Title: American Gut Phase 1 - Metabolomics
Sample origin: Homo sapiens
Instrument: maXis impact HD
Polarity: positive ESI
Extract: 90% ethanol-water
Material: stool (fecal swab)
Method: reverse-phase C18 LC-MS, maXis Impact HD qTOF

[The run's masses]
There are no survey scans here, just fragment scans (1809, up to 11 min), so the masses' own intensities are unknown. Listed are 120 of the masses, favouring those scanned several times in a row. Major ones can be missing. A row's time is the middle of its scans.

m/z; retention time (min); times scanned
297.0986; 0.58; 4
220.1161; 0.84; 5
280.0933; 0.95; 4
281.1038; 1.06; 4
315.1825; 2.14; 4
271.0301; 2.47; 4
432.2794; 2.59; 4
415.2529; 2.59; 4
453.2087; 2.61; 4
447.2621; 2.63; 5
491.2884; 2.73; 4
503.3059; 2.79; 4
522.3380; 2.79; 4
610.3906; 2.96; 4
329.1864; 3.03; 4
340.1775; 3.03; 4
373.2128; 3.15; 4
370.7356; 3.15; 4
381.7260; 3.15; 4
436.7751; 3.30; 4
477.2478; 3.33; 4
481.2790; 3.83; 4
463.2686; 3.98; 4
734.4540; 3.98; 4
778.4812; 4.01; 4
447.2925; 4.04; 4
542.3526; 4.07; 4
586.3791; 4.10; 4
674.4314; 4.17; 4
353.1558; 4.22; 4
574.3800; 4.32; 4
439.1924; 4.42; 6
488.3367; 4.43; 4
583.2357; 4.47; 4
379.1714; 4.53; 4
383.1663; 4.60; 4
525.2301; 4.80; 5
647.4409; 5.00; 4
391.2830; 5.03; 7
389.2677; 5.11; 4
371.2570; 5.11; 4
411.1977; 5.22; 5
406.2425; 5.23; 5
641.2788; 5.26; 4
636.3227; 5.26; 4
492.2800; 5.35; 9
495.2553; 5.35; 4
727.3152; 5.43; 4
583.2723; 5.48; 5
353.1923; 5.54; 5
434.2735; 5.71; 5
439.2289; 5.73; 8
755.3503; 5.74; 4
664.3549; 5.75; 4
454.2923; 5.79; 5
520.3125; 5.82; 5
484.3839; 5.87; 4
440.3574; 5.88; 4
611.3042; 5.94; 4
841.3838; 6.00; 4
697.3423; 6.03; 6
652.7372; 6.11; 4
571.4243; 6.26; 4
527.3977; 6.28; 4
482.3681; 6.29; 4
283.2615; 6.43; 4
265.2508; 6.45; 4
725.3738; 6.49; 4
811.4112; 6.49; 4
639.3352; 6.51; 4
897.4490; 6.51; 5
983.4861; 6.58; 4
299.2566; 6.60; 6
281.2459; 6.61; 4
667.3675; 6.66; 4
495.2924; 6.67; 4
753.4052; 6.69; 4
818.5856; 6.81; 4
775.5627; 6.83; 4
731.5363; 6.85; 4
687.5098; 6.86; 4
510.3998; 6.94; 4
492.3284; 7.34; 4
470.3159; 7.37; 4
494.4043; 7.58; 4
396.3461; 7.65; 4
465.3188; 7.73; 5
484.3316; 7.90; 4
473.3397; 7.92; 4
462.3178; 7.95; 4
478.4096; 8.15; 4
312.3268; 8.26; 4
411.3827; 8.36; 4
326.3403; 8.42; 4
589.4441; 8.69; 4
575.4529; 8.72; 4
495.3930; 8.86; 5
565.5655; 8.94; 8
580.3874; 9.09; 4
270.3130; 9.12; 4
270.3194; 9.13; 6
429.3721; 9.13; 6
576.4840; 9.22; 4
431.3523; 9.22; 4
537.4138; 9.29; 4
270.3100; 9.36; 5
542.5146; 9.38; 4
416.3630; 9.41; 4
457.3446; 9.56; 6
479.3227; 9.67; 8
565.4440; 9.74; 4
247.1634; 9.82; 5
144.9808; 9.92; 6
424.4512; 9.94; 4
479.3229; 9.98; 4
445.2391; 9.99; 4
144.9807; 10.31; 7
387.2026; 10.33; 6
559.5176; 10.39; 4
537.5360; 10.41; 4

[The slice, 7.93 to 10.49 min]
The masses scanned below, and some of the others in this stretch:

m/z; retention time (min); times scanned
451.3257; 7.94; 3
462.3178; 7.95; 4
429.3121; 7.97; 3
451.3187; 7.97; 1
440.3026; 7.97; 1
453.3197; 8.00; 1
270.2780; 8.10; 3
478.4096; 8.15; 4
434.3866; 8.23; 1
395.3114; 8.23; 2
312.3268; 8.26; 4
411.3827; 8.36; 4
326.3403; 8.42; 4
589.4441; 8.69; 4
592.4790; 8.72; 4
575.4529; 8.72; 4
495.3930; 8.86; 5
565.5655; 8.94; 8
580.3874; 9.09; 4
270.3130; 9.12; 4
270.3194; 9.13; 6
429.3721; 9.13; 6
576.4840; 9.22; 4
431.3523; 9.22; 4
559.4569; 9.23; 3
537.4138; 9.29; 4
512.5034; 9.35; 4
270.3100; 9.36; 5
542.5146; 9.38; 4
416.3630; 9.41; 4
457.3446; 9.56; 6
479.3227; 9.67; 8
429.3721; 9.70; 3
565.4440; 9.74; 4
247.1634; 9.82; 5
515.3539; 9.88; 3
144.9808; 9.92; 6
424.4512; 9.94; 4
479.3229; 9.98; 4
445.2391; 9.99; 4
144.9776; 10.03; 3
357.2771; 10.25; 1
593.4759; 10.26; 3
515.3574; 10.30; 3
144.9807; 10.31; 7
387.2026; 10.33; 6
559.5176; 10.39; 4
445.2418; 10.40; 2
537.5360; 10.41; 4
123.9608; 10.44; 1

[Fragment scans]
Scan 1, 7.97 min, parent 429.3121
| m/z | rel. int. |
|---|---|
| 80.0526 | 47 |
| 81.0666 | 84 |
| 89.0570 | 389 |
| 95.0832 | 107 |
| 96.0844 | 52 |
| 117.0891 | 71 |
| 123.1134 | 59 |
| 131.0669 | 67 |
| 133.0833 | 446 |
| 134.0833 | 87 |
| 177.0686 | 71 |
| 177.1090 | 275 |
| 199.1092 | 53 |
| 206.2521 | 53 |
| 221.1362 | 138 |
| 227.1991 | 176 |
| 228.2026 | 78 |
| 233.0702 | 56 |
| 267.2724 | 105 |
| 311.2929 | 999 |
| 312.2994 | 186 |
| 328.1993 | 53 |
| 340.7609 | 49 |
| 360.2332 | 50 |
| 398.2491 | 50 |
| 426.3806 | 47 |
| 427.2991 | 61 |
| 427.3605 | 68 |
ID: Ion formula probably C26H41N2O3+. This scan alone may not settle the call.

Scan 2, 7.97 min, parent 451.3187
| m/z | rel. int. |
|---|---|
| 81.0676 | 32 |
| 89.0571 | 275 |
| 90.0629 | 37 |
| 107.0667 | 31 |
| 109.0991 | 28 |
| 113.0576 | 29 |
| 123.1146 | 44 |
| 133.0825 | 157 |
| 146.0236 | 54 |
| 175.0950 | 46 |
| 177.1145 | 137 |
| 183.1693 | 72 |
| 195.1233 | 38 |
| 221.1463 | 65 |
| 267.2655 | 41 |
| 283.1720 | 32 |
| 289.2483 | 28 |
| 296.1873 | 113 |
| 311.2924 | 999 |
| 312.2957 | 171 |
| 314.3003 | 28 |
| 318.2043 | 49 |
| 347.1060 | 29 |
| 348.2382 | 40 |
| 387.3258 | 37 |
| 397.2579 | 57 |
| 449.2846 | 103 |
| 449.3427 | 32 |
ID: Ion formula probably C28H44NaO3+. Another ion of the same compound would help confirm this. (p = 0.53).
Assigned peaks:
- 311.2924: C20H39O2+ (loss of C8H5NaO)

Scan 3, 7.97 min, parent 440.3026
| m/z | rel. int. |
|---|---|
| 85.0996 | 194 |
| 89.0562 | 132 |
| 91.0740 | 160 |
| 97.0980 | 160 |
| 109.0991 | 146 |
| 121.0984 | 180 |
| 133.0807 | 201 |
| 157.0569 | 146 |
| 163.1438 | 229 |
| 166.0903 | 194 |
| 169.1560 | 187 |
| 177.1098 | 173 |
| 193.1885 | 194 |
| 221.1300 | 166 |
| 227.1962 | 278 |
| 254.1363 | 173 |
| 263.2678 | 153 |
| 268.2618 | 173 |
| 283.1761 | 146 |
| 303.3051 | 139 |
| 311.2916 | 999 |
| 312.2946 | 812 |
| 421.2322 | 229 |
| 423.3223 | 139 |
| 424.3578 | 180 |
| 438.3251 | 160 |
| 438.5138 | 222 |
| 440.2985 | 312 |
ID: By mass alone: 163.1438 C7H19N2O2+. Formula: undetermined. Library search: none.

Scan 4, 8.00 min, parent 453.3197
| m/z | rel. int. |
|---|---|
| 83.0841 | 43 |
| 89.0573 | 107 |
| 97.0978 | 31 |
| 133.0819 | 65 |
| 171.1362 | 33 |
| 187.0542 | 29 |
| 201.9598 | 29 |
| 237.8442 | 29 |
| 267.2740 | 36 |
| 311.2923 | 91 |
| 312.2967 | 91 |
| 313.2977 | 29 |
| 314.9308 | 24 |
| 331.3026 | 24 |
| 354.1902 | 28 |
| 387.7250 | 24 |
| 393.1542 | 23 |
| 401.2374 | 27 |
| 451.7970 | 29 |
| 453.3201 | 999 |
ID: Ion formula probably C24H46NaO6+. This scan alone may not settle the call.

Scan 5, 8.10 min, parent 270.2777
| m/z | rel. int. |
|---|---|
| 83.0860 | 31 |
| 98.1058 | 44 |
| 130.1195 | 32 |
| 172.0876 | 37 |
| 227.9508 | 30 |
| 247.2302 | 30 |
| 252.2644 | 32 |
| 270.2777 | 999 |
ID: The ion is C17H36NO+. This scan alone may not settle the call.

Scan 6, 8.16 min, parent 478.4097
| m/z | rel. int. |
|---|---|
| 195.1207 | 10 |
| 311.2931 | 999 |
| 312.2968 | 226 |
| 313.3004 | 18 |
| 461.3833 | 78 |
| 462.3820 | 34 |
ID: The ion is C26H56NO6+. Much of the strong signal is not assigned to this ion.

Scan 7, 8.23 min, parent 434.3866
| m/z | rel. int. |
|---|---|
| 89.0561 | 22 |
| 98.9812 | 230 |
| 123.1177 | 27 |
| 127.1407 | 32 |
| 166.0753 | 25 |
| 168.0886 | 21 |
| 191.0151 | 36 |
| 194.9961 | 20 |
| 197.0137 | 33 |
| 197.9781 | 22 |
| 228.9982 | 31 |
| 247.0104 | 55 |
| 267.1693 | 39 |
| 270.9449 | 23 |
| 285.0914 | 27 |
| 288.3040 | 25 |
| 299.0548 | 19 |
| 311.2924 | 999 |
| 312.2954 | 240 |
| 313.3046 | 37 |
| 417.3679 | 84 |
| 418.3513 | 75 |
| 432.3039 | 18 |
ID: The ion is C24H52NO5+. Much of the strong signal is not assigned to this ion.

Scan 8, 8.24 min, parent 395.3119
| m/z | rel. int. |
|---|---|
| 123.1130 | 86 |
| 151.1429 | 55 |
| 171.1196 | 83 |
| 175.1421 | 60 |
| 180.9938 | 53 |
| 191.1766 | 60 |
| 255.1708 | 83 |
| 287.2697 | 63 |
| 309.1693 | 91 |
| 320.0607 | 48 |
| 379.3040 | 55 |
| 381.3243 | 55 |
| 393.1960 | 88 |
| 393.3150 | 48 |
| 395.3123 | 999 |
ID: Ion formula probably C22H44NaO4+. Another ion of the same compound would help confirm this.

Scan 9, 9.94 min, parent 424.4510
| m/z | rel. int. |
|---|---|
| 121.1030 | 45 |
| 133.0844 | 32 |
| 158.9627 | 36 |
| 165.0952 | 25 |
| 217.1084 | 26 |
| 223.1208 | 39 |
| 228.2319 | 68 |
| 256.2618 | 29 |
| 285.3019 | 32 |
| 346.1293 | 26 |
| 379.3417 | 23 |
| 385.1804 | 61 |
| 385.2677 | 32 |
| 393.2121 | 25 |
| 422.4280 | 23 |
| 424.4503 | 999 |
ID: Ion formula probably C28H58NO+. This scan alone may not settle the call.

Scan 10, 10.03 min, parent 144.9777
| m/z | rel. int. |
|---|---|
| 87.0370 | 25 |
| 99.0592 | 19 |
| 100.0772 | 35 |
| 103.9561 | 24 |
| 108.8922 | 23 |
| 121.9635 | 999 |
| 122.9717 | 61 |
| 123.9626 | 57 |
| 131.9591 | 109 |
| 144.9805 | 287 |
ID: Likely inorganic or metal-containing ion. (p = 0.80)

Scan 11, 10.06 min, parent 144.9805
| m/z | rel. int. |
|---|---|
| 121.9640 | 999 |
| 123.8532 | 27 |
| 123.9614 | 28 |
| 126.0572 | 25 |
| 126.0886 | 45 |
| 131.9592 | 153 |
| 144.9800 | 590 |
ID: Likely inorganic or metal-containing ion. (p = 0.80)

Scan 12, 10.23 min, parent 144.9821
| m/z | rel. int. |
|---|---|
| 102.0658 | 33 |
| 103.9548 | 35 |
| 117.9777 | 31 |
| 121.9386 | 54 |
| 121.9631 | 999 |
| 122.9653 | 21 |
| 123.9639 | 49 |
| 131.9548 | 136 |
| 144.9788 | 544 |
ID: Likely inorganic or metal-containing ion. (p = 0.80)

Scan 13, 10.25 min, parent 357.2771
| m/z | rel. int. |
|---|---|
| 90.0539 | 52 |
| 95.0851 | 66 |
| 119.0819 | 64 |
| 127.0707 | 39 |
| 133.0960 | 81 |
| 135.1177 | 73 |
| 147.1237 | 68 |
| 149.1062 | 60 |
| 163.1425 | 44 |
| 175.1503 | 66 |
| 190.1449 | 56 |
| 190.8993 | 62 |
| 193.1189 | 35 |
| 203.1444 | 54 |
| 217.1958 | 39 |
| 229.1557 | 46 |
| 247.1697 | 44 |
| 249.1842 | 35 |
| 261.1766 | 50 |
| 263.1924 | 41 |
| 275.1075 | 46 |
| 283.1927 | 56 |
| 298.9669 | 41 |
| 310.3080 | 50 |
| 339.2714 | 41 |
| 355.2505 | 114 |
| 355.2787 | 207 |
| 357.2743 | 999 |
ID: By mass alone: 149.1062 C9H13N2+, 147.1237 C5H15N4O+, 133.0960 C5H13N2O2+, 95.0851 C7H11+, 90.0539 C3H8NO2+. Formula: undetermined. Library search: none.

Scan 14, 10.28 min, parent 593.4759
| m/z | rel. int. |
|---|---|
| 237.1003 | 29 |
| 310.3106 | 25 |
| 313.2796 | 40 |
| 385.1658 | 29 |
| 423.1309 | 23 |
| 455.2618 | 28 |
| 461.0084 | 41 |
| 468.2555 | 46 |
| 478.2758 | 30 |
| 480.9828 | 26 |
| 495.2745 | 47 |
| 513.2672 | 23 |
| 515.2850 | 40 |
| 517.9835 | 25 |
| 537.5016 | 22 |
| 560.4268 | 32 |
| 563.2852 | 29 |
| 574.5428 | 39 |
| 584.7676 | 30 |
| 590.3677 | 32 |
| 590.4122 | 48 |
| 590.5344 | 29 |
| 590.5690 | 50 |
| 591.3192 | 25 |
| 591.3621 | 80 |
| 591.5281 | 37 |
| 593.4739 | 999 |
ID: Ion formula probably C36H65O6+. This scan alone may not settle the call.

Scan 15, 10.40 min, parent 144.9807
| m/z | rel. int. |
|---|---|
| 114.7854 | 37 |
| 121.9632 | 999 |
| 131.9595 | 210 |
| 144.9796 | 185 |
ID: Likely inorganic or metal-containing ion. (p = 0.80)

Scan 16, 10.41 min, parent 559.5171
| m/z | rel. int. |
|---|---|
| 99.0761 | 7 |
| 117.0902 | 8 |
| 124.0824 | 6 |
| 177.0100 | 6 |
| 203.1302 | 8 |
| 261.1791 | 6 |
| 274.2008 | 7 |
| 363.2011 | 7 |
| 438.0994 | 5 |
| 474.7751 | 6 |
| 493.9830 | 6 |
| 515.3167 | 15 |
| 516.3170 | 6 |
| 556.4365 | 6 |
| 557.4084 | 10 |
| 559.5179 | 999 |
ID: Ion formula probably C34H68N2NaO2+. Another ion of the same compound would help confirm this.

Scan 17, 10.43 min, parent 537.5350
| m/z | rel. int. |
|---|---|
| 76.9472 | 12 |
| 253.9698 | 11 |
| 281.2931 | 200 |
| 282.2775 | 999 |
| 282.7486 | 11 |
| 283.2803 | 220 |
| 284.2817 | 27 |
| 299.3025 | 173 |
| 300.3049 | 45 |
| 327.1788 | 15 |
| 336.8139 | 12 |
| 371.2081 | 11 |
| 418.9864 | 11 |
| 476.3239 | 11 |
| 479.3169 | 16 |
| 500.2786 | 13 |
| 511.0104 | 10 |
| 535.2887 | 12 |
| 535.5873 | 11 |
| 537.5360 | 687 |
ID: Tentatively N-[2-(hexadecanoylamino)ethyl]hexadecanamide, CCCCCCCCCCCCCCCC(=O)NCCNC(=O)CCCCCCCCCCCCCCC or a related isomer (C34H68N2O2, [M+H]+). This scan alone may not settle the call. (p = 0.63).
Assigned peaks:
- 281.2931: C18H37N2+
- 282.2775: C18H36NO+
- 537.5360: precursor

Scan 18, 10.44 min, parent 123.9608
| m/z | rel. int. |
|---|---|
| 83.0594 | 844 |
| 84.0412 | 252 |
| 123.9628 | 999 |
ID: Likely inorganic or metal-containing ion. This scan alone may not settle the call. (p = 0.53)

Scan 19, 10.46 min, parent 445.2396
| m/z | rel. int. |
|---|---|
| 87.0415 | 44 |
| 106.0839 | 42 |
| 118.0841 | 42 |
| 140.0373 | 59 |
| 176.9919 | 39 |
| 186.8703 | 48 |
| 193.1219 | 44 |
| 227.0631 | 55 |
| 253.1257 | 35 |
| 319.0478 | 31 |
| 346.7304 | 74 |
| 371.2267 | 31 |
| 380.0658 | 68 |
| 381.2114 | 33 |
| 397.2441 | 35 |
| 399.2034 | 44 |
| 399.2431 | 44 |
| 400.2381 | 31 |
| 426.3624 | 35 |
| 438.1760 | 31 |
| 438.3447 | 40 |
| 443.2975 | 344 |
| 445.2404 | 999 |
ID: The ion is C27H30FN4O+. This scan alone may not settle the call.

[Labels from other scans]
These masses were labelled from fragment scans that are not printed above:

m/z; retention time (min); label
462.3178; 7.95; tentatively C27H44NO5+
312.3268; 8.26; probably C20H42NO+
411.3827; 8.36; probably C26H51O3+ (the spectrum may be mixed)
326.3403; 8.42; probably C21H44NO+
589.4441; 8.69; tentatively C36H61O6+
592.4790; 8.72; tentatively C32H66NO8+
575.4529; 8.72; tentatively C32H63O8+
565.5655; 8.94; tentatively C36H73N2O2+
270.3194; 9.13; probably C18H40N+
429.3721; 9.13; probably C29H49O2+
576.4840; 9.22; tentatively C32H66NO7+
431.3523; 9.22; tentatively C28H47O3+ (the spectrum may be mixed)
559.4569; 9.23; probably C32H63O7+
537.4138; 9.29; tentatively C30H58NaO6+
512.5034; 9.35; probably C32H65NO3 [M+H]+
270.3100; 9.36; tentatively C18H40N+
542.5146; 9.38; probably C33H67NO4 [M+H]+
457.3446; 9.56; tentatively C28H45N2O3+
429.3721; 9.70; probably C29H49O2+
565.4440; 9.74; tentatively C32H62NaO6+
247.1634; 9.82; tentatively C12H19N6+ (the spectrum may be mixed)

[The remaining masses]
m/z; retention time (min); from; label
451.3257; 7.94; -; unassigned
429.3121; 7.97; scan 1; tentatively C26H41N2O3+
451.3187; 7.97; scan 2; tentatively C28H44NaO3+
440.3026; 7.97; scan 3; unassigned
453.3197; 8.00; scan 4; tentatively C24H46NaO6+
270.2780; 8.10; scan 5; probably C17H36NO+
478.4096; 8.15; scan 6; probably C26H56NO6+ (the spectrum may be mixed)
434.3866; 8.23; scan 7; probably C24H52NO5+ (the spectrum may be mixed)
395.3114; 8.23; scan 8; tentatively C22H44NaO4+
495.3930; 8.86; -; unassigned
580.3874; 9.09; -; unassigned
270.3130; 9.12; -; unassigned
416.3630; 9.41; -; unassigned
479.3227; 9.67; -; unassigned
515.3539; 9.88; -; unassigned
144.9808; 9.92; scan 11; probably an inorganic or metal-containing ion
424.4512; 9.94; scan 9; tentatively C28H58NO+
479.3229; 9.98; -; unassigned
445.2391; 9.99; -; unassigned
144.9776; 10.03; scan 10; probably an inorganic or metal-containing ion
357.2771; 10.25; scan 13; unassigned
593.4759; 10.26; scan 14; tentatively C36H65O6+
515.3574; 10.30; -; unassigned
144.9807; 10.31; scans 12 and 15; probably an inorganic or metal-containing ion
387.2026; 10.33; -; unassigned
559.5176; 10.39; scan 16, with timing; probably [M+Na]+ of the molecule that gives 537.5360 (tentatively N-[2-(hexadecanoylamino)ethyl]hexadecanamide or an isomer), usually a lab contaminant
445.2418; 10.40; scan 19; probably C27H30FN4O+
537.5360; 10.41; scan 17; tentatively N-[2-(hexadecanoylamino)ethyl]hexadecanamide or an isomer, C34H68N2O2 [M+H]+, usually a lab contaminant
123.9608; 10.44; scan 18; probably an inorganic or metal-containing ion

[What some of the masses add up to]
- At 10.41 min, 2 masses probably come from one molecule, tentatively N-[2-(hexadecanoylamino)ethyl]hexadecanamide or an isomer (C34H68N2O2), usually a lab contaminant: 537.5360 [M+H]+ and 559.5176 [M+Na]+.